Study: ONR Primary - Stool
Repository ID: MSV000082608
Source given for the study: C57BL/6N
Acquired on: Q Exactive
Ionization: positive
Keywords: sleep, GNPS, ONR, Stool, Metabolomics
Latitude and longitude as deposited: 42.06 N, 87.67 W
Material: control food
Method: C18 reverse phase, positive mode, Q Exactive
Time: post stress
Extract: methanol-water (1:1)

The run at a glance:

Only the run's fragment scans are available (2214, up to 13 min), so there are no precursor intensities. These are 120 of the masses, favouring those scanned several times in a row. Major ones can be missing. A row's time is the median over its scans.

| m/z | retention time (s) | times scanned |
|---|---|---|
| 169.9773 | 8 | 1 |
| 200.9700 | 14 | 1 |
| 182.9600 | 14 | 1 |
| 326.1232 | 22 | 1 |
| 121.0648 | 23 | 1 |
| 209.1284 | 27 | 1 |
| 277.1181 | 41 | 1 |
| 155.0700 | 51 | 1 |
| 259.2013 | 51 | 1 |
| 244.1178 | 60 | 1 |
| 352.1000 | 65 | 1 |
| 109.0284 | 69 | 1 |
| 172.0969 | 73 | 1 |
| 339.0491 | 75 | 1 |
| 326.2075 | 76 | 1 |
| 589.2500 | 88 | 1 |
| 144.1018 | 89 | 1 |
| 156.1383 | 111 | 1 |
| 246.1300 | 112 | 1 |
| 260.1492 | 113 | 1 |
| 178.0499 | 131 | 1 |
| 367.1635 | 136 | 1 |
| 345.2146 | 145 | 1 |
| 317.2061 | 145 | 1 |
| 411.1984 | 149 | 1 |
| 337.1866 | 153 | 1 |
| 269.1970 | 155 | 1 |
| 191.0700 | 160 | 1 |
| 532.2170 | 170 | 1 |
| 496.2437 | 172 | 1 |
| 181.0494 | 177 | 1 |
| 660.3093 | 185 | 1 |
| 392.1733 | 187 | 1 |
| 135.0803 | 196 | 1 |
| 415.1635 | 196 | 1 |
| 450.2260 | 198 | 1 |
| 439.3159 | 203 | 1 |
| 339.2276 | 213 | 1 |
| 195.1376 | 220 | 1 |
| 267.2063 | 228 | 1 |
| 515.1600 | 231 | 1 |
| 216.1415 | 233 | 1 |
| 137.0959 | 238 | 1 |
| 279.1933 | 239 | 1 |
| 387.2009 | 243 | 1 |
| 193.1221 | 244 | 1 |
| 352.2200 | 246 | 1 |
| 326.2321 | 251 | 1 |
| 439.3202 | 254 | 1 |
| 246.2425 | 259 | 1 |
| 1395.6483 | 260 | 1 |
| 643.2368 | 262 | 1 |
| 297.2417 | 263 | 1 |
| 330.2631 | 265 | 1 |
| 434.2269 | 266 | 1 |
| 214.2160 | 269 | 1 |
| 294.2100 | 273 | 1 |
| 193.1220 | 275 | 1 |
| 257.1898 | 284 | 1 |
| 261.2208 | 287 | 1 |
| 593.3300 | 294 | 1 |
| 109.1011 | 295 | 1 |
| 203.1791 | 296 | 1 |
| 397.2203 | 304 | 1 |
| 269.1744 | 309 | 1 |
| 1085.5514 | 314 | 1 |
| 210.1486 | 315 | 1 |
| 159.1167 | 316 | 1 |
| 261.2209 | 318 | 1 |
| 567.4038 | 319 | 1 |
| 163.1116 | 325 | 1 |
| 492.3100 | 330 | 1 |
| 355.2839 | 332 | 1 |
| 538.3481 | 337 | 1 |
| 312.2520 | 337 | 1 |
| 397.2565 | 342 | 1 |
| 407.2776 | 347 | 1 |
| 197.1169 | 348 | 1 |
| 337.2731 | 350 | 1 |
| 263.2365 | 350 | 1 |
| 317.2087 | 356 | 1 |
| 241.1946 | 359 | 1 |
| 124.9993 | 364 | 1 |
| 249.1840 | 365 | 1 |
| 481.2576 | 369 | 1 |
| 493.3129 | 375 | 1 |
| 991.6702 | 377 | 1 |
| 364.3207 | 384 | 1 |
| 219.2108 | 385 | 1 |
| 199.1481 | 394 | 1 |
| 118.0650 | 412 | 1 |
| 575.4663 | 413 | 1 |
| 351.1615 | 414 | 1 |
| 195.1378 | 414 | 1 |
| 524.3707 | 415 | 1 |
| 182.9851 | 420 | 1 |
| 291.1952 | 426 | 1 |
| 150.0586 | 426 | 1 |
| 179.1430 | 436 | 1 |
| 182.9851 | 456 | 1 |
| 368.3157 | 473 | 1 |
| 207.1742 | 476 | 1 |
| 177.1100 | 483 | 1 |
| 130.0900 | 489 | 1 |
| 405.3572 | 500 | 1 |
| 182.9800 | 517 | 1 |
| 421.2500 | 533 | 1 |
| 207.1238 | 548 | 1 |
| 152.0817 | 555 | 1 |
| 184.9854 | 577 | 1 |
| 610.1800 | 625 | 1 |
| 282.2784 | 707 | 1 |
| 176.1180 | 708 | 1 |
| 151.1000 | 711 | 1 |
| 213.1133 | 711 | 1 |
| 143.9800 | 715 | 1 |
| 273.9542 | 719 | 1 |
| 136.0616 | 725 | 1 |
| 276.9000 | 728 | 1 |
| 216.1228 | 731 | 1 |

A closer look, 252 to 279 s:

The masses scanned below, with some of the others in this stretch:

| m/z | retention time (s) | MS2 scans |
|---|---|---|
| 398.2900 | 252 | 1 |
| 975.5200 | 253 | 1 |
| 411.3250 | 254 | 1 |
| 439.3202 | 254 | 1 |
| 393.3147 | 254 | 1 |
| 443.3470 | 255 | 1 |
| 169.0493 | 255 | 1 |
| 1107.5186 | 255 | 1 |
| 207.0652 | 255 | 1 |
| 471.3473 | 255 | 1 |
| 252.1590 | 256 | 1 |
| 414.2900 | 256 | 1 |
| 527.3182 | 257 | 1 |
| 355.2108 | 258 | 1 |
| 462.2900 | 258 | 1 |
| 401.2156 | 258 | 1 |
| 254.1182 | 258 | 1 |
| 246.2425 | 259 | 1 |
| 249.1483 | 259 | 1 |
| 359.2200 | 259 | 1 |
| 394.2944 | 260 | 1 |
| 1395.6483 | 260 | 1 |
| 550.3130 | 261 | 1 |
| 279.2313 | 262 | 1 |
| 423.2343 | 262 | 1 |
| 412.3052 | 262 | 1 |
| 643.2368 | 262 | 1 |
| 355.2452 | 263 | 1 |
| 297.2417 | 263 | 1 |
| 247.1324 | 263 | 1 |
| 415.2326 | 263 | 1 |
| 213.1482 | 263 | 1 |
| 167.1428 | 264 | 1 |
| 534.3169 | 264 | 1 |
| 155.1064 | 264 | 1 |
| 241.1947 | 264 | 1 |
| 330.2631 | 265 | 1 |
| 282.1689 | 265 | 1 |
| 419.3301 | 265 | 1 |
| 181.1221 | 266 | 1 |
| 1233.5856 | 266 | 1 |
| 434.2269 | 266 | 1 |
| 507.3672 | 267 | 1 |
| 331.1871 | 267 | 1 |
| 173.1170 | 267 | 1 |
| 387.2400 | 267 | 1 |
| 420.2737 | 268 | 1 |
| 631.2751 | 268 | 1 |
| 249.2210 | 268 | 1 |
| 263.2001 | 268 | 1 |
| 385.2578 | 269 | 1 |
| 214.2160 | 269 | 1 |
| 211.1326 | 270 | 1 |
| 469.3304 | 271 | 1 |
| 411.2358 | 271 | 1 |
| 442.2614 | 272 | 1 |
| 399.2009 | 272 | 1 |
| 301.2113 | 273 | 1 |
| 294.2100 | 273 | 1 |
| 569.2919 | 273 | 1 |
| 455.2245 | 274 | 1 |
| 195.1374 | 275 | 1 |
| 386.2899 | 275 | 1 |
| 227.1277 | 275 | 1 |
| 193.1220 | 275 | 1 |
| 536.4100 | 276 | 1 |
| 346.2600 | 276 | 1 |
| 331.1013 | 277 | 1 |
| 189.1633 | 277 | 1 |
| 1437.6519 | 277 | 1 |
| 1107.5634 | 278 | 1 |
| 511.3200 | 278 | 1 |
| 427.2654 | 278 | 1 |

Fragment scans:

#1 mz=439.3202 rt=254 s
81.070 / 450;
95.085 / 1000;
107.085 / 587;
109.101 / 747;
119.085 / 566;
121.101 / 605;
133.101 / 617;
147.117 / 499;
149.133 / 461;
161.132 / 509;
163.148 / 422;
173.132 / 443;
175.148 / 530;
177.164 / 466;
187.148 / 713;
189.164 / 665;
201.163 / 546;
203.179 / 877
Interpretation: Assigned product ions: 203.179 C15H23+, 189.164 C14H21+, 187.148 C14H19+, 133.101 C10H13+, 109.101 C8H13+, 95.085 C7H11+. Level 3: related to the [M+H]+ ion of 3-Hydroxy-11-ursen-28,13-olide, CC1CCC23CCC4(C)C5(C)CCC6C(C)(C)C(O)CCC6(C)C5C=CC4(OC2=O)C3C1C, with -CH4 (-16.0313 Da). So [M+H]+ of C29H42O3. The scaffold is a hypothesis.

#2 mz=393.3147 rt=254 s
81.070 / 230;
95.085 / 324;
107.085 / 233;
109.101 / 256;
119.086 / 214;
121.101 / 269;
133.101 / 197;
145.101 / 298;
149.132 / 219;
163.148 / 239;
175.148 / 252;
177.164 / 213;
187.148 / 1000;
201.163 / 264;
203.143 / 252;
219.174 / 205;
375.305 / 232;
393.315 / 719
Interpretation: Peaks explained: 187.148 C14H19+, 145.101 C11H13+, 95.085 C7H11+. Formula only (level 4): ion C28H41O+; adduct uncertain.

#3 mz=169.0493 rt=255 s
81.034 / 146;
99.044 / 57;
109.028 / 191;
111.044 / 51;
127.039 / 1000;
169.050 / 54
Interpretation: Peaks explained: 127.039 C6H7O3+, 109.028 C6H5O2+, 99.044 C5H7O2+, 81.034 C5H5O+. Composition C8H9O4+; not identified further. Estimated probability 0.99.

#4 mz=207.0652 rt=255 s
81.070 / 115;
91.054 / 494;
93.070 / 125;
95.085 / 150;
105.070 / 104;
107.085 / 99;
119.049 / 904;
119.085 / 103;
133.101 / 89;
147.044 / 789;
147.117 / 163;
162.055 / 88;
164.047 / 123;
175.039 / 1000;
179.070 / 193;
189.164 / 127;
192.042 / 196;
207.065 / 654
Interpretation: Assigned ions: 175.039 C10H7O3+, 119.049 C8H7O+. Composition C11H11O4+; not identified further. Estimated probability 1.00. Class: Cinnamic acids and derivatives.

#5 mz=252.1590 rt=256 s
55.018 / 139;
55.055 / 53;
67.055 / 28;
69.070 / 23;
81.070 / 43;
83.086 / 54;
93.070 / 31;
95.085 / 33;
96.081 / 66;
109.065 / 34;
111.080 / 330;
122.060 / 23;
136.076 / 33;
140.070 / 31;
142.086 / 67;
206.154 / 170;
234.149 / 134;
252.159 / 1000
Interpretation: Fragment formulas: 206.154 C13H20NO+, 111.080 C7H11O+, 55.018 C3H3O+. Likely formula C14H21NO3 ([M+H]+, ion C14H22NO3+). Estimated probability 0.79.

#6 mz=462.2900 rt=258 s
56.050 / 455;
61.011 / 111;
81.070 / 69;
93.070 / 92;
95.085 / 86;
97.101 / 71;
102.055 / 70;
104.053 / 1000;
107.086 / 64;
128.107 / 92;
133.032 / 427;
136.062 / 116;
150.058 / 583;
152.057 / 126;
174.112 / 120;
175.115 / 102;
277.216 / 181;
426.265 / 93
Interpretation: Peaks explained: 277.216 C18H29O2+, 174.112 C8H16NO3+, 150.058 C5H12NO2S+, 133.032 C5H9O2S+, 104.053 C4H10NS+, 56.050 C3H6N+. Best ion formula, uncertain: C23H44NO6S+. Estimated probability 0.72.

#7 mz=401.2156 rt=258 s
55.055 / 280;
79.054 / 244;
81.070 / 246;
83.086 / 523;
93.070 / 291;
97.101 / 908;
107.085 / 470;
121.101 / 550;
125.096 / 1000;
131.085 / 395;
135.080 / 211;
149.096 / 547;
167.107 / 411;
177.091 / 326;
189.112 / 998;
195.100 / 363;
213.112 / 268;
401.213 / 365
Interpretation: Fragments: 189.112 C9H17O4+, 125.096 C8H13O+, 97.101 C7H13+. Likely formula C20H32O8 ([M+H]+, ion C20H33O8+). Estimated probability 0.91.

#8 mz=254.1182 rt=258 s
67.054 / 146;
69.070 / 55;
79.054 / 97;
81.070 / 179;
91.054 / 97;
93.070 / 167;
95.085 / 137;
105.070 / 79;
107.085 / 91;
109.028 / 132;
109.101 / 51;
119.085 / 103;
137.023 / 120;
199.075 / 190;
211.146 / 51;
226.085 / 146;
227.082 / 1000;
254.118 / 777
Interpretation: Best ion formula, uncertain: C11H21NNaO2S+. Another ion of the same compound would help confirm this.

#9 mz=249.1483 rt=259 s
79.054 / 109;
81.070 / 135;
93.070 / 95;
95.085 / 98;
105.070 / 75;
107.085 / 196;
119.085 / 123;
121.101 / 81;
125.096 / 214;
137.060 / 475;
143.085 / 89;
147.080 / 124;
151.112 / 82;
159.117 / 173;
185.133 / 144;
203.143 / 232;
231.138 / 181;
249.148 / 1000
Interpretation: Assigned product ions: 203.143 C14H19O+, 137.060 C8H9O2+. Likely formula C15H20O3 ([M+H]+, ion C15H21O3+). Estimated probability 0.77.

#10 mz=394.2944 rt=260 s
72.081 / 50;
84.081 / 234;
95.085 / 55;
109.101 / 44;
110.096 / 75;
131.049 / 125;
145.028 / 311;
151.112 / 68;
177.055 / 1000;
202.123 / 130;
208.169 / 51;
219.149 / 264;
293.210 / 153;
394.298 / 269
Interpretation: Best ion formula, uncertain: C23H40NO4+. Another ion of the same compound would help confirm this. Estimated probability 0.87.

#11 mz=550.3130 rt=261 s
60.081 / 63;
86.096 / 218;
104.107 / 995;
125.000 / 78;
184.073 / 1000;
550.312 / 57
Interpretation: Assigned ions: 184.073 C5H15NO4P+, 104.107 C5H14NO+. Composition C26H49NO9P+; not identified further. Estimated probability 0.93. Class: Glycerophospholipids.

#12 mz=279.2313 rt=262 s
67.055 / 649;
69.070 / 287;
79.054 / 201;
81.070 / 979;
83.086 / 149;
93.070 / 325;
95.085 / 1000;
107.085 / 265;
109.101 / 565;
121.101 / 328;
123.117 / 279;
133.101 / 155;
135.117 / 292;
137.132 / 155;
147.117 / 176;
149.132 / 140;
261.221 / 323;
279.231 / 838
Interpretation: Assigned product ions: 109.101 C8H13+, 95.085 C7H11+, 81.070 C6H9+, 67.055 C5H7+. Composition C18H31O2+; not identified further. Estimated probability 1.00. Class: Fatty Acyls.

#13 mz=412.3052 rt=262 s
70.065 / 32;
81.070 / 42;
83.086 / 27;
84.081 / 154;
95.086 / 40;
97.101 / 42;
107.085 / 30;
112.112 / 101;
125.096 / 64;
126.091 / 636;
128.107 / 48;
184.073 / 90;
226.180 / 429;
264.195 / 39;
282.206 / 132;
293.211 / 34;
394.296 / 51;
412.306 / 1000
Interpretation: Composition C23H42NO5+; not identified further. Estimated probability 0.92.

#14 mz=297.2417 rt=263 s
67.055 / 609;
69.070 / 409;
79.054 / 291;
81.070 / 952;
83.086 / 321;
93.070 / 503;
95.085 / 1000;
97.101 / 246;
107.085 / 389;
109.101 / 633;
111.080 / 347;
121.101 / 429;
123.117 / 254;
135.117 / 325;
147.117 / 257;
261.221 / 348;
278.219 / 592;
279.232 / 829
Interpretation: Losses from the precursor: H2O to 279.232, 2 H2O to 261.221. Peaks explained: 279.232 C18H31O2+, 109.101 C8H13+, 95.085 C7H11+, 93.070 C7H9+, 81.070 C6H9+, 67.055 C5H7+. Tentatively the lipid FA 18:1;O2 (C18H34O4, [M+H-H2O]+). Estimated probability 0.53.

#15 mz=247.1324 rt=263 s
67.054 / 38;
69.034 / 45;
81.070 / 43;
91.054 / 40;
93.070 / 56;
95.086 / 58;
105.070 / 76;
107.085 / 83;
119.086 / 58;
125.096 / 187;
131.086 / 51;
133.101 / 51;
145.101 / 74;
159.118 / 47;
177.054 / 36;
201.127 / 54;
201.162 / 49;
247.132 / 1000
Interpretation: Fragment formulas: 145.101 C11H13+, 125.096 C8H13O+, 107.085 C8H11+, 105.070 C8H9+. Composition C15H19O3+; not identified further. Estimated probability 1.00.

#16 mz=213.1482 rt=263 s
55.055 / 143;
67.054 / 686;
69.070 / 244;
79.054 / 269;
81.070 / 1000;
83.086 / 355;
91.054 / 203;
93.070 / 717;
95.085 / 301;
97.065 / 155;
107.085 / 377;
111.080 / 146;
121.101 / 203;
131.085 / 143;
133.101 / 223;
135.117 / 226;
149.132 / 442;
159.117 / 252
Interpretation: Fragment formulas: 93.070 C7H9+, 81.070 C6H9+. Composition C12H21O3+; not identified further. Estimated probability 1.00.

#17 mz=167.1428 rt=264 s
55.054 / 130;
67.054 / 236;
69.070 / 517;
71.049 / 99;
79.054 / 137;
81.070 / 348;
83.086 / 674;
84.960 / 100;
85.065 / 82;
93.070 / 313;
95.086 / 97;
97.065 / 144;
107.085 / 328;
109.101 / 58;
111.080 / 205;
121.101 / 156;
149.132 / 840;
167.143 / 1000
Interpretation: Peaks explained: 149.132 C11H17+, 107.085 C8H11+, 93.070 C7H9+, 83.086 C6H11+, 81.070 C6H9+, 69.070 C5H9+. Composition C11H19O+; not identified further. Estimated probability 1.00.

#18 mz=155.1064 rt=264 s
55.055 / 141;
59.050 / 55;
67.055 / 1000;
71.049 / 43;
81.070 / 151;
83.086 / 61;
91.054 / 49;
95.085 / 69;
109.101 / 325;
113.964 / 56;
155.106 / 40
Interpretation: Assigned ions: 109.101 C8H13+, 95.085 C7H11+, 83.086 C6H11+, 81.070 C6H9+, 67.055 C5H7+, 55.055 C4H7+. Composition C9H15O2+; not identified further. Estimated probability 1.00.

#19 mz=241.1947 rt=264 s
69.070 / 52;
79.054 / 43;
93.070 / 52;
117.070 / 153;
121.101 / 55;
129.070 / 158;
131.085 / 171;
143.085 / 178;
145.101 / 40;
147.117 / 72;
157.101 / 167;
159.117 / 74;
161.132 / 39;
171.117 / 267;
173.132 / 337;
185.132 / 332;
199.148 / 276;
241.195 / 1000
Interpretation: Fragments: 185.132 C14H17+, 173.132 C13H17+. Composition C18H25+; not identified further. Estimated probability 0.99.

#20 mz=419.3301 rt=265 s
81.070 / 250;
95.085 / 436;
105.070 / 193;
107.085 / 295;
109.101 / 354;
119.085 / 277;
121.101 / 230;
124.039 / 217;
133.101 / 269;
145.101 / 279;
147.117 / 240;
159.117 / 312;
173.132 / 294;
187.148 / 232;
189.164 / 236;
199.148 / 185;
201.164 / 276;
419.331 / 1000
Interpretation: Peaks explained: 173.132 C13H17+, 159.117 C12H15+, 145.101 C11H13+, 109.101 C8H13+, 107.085 C8H11+, 95.085 C7H11+. Level 4: C30H43O+.

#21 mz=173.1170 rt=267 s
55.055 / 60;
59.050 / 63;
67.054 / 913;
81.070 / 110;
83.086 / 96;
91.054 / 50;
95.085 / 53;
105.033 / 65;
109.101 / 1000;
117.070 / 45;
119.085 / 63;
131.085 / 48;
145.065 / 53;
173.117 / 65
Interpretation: Assigned ions: 119.085 C9H11+, 109.101 C8H13+, 83.086 C6H11+, 81.070 C6H9+, 67.054 C5H7+, 59.050 C3H7O+. Composition C9H17O3+; not identified further. Estimated probability 1.00.

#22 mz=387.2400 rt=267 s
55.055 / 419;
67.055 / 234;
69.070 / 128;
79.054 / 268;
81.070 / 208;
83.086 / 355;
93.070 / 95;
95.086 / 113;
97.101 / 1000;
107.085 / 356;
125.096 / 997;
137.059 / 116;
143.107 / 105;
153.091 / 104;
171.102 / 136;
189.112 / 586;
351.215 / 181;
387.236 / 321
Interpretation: Fragments with one fitting formula: 125.096 C8H13O+, 107.085 C8H11+, 97.101 C7H13+, 83.086 C6H11+, 55.055 C4H7+.

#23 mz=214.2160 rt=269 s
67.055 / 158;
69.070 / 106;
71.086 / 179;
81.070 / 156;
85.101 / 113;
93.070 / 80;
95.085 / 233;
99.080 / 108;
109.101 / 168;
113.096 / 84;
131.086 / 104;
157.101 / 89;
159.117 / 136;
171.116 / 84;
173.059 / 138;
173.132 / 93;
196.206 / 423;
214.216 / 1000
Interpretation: Assigned product ions: 196.206 C13H26N+, 109.101 C8H13+, 95.085 C7H11+, 81.070 C6H9+, 71.086 C5H11+, 67.055 C5H7+. Likely formula C13H27NO ([M+H]+, ion C13H28NO+). Estimated probability 0.97.

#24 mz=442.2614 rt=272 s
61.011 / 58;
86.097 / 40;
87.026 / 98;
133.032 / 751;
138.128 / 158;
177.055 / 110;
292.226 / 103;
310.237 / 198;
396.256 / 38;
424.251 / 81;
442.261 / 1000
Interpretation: Fragment formulas: 310.237 C18H32NO3+, 133.032 C5H9O2S+. Likely formula C23H39NO5S ([M+H]+, ion C23H40NO5S+). Estimated probability 0.71.

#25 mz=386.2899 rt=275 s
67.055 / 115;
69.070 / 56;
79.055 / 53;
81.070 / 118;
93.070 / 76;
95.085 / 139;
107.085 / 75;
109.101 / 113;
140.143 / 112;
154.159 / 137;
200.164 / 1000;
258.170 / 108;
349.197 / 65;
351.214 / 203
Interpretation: Assigned ions: 200.164 C11H22NO2+, 154.159 C10H20N+, 109.101 C8H13+, 95.085 C7H11+, 81.070 C6H9+, 67.055 C5H7+. Best ion formula, uncertain: C21H40NO5+. Estimated probability 0.53.

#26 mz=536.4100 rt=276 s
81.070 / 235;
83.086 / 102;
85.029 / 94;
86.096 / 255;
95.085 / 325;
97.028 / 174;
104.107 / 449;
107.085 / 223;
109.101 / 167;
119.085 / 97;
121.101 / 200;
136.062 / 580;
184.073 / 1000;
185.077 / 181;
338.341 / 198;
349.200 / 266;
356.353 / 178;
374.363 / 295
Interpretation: Fragments with one fitting formula: 136.062 C5H6N5+, 104.107 C5H14NO+, 95.085 C7H11+, 86.096 C5H12N+, 81.070 C6H9+.

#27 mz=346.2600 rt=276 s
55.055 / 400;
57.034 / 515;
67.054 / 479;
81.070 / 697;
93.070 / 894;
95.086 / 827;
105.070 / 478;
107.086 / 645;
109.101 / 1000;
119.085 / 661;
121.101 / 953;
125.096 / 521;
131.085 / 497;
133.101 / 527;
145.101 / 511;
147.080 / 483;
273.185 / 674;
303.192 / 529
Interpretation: Peaks explained: 121.101 C9H13+, 109.101 C8H13+. Best formula C18H32O5 as [M+NH4]+; not identified further.

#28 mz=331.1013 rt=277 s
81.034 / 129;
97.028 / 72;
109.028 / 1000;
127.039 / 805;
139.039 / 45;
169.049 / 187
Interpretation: Peaks explained: 169.049 C8H9O4+, 139.039 C7H7O3+, 127.039 C6H7O3+, 109.028 C6H5O2+, 97.028 C5H5O2+, 81.034 C5H5O+. Composition C14H19O9+; not identified further. Estimated probability 1.00. Class: Carboxylic acids and derivatives.
Ranked candidates for C14H20O10 [M+H-H2O]+:
  CC(=O)OCC1OC(O)C(OC(C)=O)C(OC(C)=O)C1OC(C)=O (18%)
  something else (82%)

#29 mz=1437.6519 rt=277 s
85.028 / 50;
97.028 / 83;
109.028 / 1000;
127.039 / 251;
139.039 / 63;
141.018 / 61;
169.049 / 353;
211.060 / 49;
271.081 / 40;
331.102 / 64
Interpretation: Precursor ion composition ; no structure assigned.

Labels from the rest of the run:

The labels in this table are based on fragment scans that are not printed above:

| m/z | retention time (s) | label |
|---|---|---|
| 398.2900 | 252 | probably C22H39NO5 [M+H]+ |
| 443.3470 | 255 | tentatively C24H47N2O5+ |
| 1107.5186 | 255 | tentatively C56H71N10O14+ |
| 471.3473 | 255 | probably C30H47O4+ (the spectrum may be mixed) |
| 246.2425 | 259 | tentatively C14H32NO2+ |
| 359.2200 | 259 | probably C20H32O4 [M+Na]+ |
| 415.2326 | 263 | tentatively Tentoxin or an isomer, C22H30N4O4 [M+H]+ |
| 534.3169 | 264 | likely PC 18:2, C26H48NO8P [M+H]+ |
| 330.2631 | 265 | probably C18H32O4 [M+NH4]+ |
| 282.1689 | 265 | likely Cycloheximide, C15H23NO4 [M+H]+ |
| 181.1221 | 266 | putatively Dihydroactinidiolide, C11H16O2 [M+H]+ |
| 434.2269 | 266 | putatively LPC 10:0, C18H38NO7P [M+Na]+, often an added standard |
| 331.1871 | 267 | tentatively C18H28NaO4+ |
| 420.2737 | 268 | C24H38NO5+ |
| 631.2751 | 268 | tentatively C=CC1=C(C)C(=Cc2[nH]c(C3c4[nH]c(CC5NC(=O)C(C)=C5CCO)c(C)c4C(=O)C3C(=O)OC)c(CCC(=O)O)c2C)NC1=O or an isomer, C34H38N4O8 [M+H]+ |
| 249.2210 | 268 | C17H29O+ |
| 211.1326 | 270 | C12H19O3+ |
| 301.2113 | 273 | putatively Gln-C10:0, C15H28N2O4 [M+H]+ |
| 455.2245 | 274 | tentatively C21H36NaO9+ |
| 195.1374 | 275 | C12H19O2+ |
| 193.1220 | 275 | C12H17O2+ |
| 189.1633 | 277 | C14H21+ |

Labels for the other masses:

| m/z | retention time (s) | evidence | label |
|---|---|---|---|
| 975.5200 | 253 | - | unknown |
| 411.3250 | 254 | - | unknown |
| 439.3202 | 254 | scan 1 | probably C29H42O3 [M+H]+ |
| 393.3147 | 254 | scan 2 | C28H41O+ |
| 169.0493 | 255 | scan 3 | C8H9O4+ |
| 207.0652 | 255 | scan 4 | C11H11O4+ |
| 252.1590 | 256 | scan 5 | probably C14H21NO3 [M+H]+ |
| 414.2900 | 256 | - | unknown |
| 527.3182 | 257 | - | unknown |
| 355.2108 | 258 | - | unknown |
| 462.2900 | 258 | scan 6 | tentatively C23H44NO6S+ |
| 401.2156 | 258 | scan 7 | probably C20H32O8 [M+H]+ |
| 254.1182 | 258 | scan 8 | tentatively C11H21NNaO2S+ |
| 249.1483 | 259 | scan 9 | probably C15H20O3 [M+H]+ |
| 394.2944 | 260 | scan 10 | tentatively C23H40NO4+ |
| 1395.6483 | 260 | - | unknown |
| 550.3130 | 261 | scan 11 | C26H49NO9P+ |
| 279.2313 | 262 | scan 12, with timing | probably [M+H-2H2O]+ of the molecule that gives 297.2417 (tentatively FA 18:1;O2) |
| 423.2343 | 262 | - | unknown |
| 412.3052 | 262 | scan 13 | C23H42NO5+ |
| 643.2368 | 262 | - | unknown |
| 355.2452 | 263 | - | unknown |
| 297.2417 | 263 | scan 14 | tentatively FA 18:1;O2, C18H34O4 [M+H-H2O]+ |
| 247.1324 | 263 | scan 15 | C15H19O3+ |
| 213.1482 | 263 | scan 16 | C12H21O3+ |
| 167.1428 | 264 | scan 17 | C11H19O+ |
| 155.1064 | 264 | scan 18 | C9H15O2+ |
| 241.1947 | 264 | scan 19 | C18H25+ |
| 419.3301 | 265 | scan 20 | C30H43O+ |
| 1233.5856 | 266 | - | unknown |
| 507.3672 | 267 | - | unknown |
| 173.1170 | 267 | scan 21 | C9H17O3+ |
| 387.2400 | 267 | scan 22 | unknown |
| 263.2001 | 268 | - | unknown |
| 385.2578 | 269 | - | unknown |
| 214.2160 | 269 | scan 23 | probably C13H27NO [M+H]+ |
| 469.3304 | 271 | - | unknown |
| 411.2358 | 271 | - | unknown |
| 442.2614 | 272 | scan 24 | probably C23H39NO5S [M+H]+ |
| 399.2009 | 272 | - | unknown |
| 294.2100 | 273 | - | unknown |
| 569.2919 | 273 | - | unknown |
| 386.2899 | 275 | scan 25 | tentatively C21H40NO5+ |
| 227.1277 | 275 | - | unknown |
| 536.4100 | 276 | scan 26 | unknown |
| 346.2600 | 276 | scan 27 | probably C18H32O5 [M+NH4]+ |
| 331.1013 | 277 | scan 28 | C14H19O9+ |
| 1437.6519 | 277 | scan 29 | unknown |
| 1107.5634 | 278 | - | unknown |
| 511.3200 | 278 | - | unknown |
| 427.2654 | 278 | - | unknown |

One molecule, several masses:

- At 263 s, 2 masses probably come from one molecule, tentatively FA 18:1;O2 (C18H34O4): 297.2417 [M+H-H2O]+ and 279.2313 [M+H-2H2O]+.